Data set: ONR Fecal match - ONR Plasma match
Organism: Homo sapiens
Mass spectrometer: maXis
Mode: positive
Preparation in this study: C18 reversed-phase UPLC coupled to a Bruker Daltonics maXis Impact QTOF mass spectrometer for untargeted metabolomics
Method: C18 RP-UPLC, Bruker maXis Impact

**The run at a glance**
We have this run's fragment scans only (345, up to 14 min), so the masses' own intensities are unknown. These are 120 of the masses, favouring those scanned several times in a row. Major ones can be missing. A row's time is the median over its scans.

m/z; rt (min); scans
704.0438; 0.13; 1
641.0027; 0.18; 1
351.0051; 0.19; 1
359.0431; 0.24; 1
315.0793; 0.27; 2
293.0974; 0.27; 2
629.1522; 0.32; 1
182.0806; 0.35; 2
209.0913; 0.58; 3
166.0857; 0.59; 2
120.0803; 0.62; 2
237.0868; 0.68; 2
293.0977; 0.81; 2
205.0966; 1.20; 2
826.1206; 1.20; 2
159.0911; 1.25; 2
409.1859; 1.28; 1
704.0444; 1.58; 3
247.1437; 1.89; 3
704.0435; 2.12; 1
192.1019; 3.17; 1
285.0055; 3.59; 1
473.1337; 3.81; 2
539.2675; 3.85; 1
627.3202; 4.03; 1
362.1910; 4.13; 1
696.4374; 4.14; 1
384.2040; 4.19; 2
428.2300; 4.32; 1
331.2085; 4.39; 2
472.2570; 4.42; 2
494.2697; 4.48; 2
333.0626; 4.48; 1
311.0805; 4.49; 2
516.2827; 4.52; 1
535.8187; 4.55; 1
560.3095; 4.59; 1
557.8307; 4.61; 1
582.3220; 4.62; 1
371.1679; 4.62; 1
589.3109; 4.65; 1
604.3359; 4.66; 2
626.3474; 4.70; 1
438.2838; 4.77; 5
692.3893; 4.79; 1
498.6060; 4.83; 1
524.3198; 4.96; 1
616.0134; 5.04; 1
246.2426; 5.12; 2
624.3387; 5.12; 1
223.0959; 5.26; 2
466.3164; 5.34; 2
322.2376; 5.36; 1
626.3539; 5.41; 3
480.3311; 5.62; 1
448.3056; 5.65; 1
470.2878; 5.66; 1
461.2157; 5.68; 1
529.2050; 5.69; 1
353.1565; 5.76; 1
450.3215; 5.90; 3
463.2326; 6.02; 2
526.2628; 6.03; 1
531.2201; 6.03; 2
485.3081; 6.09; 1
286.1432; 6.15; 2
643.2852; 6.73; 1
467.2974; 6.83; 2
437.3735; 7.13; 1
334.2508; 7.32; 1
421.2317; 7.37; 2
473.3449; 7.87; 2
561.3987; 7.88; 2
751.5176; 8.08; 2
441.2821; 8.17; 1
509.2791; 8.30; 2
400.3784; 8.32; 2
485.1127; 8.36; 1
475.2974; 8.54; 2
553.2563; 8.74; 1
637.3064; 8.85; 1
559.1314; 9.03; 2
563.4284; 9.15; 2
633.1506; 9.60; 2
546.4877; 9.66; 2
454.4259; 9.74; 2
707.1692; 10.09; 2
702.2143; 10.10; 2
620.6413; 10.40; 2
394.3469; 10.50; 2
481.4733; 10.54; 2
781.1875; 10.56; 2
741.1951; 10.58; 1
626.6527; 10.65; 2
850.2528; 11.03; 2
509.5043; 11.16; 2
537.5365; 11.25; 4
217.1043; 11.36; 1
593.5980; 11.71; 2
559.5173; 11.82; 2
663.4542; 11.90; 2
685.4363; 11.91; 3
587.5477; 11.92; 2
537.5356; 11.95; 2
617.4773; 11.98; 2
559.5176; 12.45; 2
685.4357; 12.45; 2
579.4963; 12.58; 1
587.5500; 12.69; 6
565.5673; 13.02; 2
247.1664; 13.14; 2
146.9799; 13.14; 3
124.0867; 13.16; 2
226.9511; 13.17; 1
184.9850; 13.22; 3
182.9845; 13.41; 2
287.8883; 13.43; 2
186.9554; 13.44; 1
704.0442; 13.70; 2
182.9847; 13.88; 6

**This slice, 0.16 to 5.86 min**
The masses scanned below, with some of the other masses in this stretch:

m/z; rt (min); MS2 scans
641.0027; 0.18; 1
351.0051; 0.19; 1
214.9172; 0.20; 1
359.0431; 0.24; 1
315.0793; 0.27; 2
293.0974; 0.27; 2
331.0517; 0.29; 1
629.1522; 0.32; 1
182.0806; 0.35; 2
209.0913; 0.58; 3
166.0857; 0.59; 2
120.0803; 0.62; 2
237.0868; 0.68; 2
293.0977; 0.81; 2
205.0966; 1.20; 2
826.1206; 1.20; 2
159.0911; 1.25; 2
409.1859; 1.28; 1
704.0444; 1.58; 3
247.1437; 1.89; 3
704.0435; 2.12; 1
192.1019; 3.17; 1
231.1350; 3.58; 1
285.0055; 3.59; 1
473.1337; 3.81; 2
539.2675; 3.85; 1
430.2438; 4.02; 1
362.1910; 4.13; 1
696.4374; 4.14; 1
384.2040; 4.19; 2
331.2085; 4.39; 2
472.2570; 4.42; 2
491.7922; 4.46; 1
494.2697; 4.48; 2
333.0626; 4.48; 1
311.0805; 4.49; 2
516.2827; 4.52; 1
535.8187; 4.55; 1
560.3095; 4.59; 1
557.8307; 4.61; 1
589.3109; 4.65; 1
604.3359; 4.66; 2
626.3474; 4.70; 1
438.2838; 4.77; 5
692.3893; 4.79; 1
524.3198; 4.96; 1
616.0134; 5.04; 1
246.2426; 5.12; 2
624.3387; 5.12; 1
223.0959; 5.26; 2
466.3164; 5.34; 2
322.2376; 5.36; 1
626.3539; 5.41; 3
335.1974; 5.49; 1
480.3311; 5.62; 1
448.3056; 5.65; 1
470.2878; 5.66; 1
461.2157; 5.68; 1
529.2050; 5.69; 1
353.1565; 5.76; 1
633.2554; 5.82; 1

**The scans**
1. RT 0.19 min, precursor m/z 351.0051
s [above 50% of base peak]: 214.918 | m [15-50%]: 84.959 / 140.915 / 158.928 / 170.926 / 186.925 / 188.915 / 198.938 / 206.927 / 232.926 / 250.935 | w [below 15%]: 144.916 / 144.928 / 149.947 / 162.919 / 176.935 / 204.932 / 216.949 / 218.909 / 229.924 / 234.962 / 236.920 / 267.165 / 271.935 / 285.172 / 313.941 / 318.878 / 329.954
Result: Reads as inorganic or metal-containing ion.

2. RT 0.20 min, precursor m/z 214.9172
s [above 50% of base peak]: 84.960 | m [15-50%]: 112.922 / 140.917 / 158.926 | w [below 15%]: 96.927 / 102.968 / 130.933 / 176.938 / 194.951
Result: Reads as inorganic or metal-containing ion.

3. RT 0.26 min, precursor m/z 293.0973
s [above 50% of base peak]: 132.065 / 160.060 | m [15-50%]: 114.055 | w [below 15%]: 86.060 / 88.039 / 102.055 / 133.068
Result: Putatively EDTA (C10H16N2O8, [M+H]+): O=C(O)CN(CCN(CC(=O)O)CC(=O)O)CC(=O)O. Belongs to Organic acids and derivatives > Carboxylic acids and derivatives.
Peak assignments:
- 160.060 C6H10NO4+ from *CCN(CC(=O)O)CC(=O)O
- 132.065 C5H10NO3+
- 114.055 C5H8NO2+
- 102.055 C4H8NO2+
- 88.039 C3H6NO2+
- 86.060 C4H8NO+

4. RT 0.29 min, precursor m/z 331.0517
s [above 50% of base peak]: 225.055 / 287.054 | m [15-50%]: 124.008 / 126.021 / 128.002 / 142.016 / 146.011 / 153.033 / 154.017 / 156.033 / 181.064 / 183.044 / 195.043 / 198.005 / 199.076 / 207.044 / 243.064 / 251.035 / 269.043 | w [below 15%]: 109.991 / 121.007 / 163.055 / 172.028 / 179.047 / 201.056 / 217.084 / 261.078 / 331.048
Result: Elutes with scan 3, and the two masses fit one molecule, C10H16N2O8, as [M+H]+ there and [M+K]+ here. Going by this scan only: Likely calcium adduct ion: CaC12H19O6S+.

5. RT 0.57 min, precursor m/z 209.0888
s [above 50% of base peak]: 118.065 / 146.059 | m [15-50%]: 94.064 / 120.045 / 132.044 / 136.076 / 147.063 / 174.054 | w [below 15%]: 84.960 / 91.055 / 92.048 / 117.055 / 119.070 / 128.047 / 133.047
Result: Fragments with one fitting formula: 136.076 C8H10NO+, 117.055 C5H9O3+, 94.064 C6H8N+. No confident formula. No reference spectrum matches.

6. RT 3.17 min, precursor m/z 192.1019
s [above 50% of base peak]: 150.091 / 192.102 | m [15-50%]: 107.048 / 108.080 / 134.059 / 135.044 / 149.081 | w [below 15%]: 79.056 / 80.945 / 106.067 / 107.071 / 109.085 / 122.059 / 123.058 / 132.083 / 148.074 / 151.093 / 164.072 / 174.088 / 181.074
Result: Tentative composition C11H14NO2+. This spectrum alone may not be enough to confirm it.
Peak assignments:
- 192.102 C11H14NO2+ (precursor)
- 150.091 C9H12NO+ (C2H2O lost)
- 135.044 C8H7O2+ (C3H7N lost)
- 134.059 C8H8NO+ (C3H6O lost)
- 122.059 C7H8NO+ (C4H6O lost)
- 108.080 C7H10N+ (C4H4O2 lost)
- 107.048 C7H7O+ (C4H7NO lost)

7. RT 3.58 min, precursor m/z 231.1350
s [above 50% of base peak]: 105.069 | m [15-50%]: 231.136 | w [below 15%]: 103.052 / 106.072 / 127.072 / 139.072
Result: [M+H]+ of C11H14N6; best candidate, uncertain: 2-N-[(2-methylphenyl)methyl]-1,3,5-triazine-2,4,6-triamine, Cc1ccccc1CNc1nc(N)nc(N)n1.
Ranked candidates for C11H14N6 [M+H]+:
- 50% 2-N-[(2-methylphenyl)methyl]-1,3,5-triazine-2,4,6-triamine, Cc1ccccc1CNc1nc(N)nc(N)n1
- 4% 2-N-[(4-methylphenyl)methyl]-1,3,5-triazine-2,4,6-triamine, Cc1ccc(CNc2nc(N)nc(N)n2)cc1
- 46% something else

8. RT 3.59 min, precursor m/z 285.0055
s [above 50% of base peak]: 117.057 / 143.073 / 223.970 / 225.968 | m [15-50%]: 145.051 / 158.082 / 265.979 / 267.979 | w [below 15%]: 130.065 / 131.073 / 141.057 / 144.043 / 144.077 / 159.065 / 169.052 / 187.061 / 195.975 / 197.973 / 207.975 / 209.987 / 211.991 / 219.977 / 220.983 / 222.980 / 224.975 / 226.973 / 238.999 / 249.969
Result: Reads as metal adduct ion.

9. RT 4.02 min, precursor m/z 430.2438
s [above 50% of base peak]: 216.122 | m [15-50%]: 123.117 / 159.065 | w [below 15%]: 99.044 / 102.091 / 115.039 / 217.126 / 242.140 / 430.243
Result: Likely COC(=O)CCC(=O)OCCN1C(C)(C)CC(OC(=O)CCC(=O)OC)CC1(C)C (C21H35NO8, [M+H]+). Class: Carboxylic acids and derivatives.
Peak assignments:
- 430.243 C21H36NO8+ (precursor)
- 216.122 C10H18NO4+
- 159.065 C7H11O4+ from *CCOC(=O)CCC(=O)OC
- 123.117 C9H15+
- 115.039 C5H7O3+ from *C(=O)CCC(=O)OC
- 102.091 C5H12NO+
- 99.044 C5H7O2+
Ranked candidates for C21H35NO8 [M+H]+:
- 78% COC(=O)CCC(=O)OCCN1C(C)(C)CC(OC(=O)CCC(=O)OC)CC1(C)C
- 22% something else

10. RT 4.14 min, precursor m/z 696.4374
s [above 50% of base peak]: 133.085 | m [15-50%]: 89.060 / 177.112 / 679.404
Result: Likely HO-PEG15-OH, OCCOCCOCCOCCOCCOCCOCCOCCOCCOCCOCCOCCOCCOCCOCCO (C30H62O16, [M+NH4]+). Class: Organooxygen compounds.
Peak assignments:
- 177.112 C8H17O4+ from *CCOCCOCCOCCO
- 133.085 C6H13O3+ from *CCOCCOCCO
- 89.060 C4H9O2+ from *CCOCCO
Ranked candidates for C30H62O16 [M+NH4]+:
- 89% HO-PEG15-OH, OCCOCCOCCOCCOCCOCCOCCOCCOCCOCCOCCOCCOCCOCCOCCO
- 11% something else

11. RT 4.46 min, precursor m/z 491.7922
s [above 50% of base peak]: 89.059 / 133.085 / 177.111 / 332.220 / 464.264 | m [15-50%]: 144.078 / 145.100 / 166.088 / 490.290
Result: Fragments with one fitting formula: 145.100 C11H13+, 89.059 C4H9O2+. No confident formula. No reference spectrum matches.

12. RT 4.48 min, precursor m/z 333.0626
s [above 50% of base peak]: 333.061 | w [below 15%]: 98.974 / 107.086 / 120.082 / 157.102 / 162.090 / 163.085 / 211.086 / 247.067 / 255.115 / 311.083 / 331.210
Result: Ion formula C12H14N4NaO4S+; adduct and structure open. Another ion of the same compound would help confirm this.

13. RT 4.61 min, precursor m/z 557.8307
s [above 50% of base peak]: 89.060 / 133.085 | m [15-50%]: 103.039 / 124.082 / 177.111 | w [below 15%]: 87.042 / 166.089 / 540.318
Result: Fragments with one fitting formula: 103.039 C4H7O3+, 89.060 C4H9O2+. No confident formula. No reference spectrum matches.

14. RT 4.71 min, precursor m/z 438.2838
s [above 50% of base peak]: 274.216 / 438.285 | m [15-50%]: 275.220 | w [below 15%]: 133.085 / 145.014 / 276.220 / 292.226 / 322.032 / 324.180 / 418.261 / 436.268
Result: Tentative composition C24H40NO6+.
Peak assignments:
- 438.285 C24H40NO6+ (precursor)
- 324.180 C17H26NO5+
- 292.226 C18H30NO2+
- 274.216 C18H28NO+
- 145.014 C5H5O5+

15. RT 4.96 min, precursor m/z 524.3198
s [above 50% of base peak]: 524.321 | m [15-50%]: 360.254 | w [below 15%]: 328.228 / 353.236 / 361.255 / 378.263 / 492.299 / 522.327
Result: Tentative composition C28H46NO8+.
Peak assignments:
- 524.321 C28H46NO8+ (precursor)
- 378.263 C22H36NO4+
- 360.254 C22H34NO3+
- 328.228 C21H30NO2+

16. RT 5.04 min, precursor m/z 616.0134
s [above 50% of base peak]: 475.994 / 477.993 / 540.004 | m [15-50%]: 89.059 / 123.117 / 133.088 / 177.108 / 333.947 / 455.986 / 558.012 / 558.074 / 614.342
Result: Fragments with one fitting formula: 123.117 C9H15+, 89.059 C4H9O2+. No confident formula. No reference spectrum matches.

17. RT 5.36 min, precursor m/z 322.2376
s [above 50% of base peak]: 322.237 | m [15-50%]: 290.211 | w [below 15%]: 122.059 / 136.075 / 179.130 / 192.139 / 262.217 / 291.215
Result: [M+H]+ of C19H31NO3; a weak lead is methyl 12-(5-hydroxy-6-methyl-2-pyridinyl)dodecanoate, COC(=O)CCCCCCCCCCCc1ccc(O)c(C)n1 or something close to it.
Peak assignments:
- 322.237 C19H32NO3+ (precursor)
- 290.211 C18H28NO2+ (CH4O lost)
- 262.217 C17H28NO+ (C2H4O2 lost)
- 179.130 C11H17NO+•
- 136.075 C8H10NO+
- 122.059 C7H8NO+
Ranked candidates for C19H31NO3 [M+H]+:
- 27% methyl 12-(5-hydroxy-6-methyl-2-pyridinyl)dodecanoate, COC(=O)CCCCCCCCCCCc1ccc(O)c(C)n1
- 73% something else

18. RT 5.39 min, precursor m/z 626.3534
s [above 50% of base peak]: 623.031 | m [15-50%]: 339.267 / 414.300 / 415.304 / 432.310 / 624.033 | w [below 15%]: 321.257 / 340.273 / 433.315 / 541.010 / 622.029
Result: Likely formula C32H51NO11 ([M+H]+, ion C32H52NO11+). Some main peaks are unassigned, so the spectrum may be mixed.

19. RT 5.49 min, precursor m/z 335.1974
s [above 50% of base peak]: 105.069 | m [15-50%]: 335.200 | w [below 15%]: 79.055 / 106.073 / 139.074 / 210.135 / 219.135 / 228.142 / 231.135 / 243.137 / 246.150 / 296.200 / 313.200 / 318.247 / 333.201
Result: Fragments with one fitting formula: 105.069 C8H9+. Candidate ion formulas, none certain: C18H27N2O4+, score 0.11. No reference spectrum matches.

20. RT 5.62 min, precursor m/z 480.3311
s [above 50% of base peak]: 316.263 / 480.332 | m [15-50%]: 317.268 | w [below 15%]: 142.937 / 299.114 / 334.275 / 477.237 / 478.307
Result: Precursor loses C6H10O4 to 334.275. Candidate ion formulas, none certain: C27H46NO6+, score 0.47. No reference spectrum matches.

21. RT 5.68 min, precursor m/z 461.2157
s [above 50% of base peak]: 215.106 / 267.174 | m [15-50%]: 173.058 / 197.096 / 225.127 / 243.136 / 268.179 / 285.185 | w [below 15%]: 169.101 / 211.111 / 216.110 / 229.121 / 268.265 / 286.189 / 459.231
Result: Likely formula C25H32O8 ([M+H]+, ion C25H33O8+).
Peak assignments:
- 285.185 C19H25O2+
- 267.174 C19H23O+
- 243.136 C16H19O2+
- 229.121 C15H17O2+
- 225.127 C16H17O+
- 215.106 C14H15O2+
- 211.111 C15H15O+
- 197.096 C14H13O+
- 169.101 C13H13+

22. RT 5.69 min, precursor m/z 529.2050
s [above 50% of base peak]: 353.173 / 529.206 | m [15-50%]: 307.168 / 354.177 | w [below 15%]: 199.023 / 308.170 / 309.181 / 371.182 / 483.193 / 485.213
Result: Tentative composition C26H34NaO10+. Another ion of the same compound would help confirm this.
Peak assignments:
- 529.206 C26H34NaO10+ (precursor)
- 485.213 C25H34NaO8+ (CO2 lost)
- 371.182 C20H28NaO5+
- 309.181 C19H26NaO2+
- 199.023 C8H7O6+

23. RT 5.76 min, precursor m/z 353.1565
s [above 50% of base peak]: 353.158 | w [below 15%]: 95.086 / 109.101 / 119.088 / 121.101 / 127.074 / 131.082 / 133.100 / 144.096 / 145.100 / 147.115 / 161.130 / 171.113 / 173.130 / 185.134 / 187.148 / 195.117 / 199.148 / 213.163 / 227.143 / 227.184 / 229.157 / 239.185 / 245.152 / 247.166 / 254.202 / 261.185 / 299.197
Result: Tentative composition C16H26NaO7+.
Peak assignments:
- 353.158 C16H26NaO7+ (precursor)
- 247.166 C14H24NaO2+
- 245.152 C14H22NaO2+
- 229.157 C14H22NaO+
- 199.148 C15H19+
- 195.117 C15H15+
- 187.148 C14H19+
- 145.100 C11H13+
- 133.100 C10H13+
- 127.074 C7H11O2+
- 121.101 C9H13+
- 109.101 C8H13+
- 95.086 C7H11+

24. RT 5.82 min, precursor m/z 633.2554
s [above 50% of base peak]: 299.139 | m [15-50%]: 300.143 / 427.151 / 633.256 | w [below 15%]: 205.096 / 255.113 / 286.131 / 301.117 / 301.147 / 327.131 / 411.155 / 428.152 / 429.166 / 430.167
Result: Tentative composition C33H37N4O9+.
Peak assignments:
- 633.256 C33H37N4O9+ (precursor)
- 301.117 C16H17N2O4+
- 299.139 C17H19N2O3+
- 255.113 C15H15N2O2+
- 205.096 C11H13N2O2+

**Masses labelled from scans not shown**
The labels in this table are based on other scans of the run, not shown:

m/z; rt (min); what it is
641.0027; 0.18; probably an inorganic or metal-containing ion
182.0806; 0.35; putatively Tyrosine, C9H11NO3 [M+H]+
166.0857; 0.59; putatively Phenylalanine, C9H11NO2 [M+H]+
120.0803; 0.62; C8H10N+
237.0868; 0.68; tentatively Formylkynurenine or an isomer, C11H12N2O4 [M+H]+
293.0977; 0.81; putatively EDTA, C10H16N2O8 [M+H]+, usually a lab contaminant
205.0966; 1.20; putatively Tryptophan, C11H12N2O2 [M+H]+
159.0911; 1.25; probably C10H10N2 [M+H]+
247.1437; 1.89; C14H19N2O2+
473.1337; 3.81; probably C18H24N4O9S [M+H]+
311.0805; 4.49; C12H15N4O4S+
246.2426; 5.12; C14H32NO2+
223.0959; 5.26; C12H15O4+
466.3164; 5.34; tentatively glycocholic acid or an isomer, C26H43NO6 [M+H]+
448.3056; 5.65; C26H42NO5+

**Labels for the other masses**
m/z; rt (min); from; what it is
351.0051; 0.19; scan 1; probably an inorganic or metal-containing ion
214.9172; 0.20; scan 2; probably an inorganic or metal-containing ion
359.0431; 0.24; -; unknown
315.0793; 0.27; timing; probably [M+Na]+ of the molecule that gives 293.0974 (putatively EDTA), usually a lab contaminant
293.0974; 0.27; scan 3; putatively EDTA, C10H16N2O8 [M+H]+, usually a lab contaminant
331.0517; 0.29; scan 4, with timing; probably [M+K]+ of the molecule that gives 293.0974 (putatively EDTA), usually a lab contaminant
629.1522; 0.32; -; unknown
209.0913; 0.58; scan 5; unknown
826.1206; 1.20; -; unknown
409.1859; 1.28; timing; probably [2M+H]+ of the molecule that gives 205.0966 (putatively Tryptophan)
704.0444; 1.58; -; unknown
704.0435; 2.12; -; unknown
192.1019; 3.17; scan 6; tentatively C11H14NO2+
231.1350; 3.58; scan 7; tentatively 2-N-[(2-methylphenyl)methyl]-1,3,5-triazine-2,4,6-triamine, C11H14N6 [M+H]+
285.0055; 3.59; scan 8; probably a metal adduct ion
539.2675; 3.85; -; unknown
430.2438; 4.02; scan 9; likely COC(=O)CCC(=O)OCCN1C(C)(C)CC(OC(=O)CCC(=O)OC)CC1(C)C, C21H35NO8 [M+H]+, usually a lab contaminant
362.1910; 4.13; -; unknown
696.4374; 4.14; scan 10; likely HO-PEG15-OH, C30H62O16 [M+NH4]+, usually a lab contaminant
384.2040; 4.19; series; likely an ethoxylated polymer, one of a series 44.026 Da apart in neutral mass
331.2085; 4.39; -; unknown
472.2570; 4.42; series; likely an ethoxylated polymer, one of a series 44.026 Da apart in neutral mass
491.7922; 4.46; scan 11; unknown
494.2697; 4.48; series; likely an ethoxylated polymer, one of a series 44.026 Da apart in neutral mass
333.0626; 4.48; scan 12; probably C12H14N4NaO4S+
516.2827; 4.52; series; likely an ethoxylated polymer, one of a series 44.026 Da apart in neutral mass
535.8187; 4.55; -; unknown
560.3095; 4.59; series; likely an ethoxylated polymer, one of a series 44.026 Da apart in neutral mass
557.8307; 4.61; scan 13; unknown
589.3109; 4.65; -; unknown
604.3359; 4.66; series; likely an ethoxylated polymer, one of a series 44.026 Da apart in neutral mass
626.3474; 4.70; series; likely an ethoxylated polymer, one of a series 44.026 Da apart in neutral mass
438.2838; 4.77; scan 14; tentatively C24H40NO6+
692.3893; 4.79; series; likely an ethoxylated polymer, one of a series 44.026 Da apart in neutral mass
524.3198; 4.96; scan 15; tentatively C28H46NO8+
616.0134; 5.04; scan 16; unknown
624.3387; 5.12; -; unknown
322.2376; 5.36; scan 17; tentatively methyl 12-(5-hydroxy-6-methyl-2-pyridinyl)dodecanoate or an isomer, C19H31NO3 [M+H]+
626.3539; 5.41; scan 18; probably C32H51NO11 [M+H]+ (the spectrum may be mixed)
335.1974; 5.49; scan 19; unknown
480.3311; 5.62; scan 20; unknown
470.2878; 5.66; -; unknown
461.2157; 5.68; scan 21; probably C25H32O8 [M+H]+
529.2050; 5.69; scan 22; tentatively C26H34NaO10+
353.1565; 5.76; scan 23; tentatively C16H26NaO7+
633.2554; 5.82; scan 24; tentatively C33H37N4O9+

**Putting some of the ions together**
- At 0.27 min, 3 masses probably come from one molecule, putatively EDTA (C10H16N2O8), usually a lab contaminant: 293.0974 [M+H]+, 315.0793 [M+Na]+ and 331.0517 [M+K]+.
- At 1.20 min, 2 masses probably come from one molecule, putatively Tryptophan (C11H12N2O2): 205.0966 [M+H]+ and 409.1859 [2M+H]+.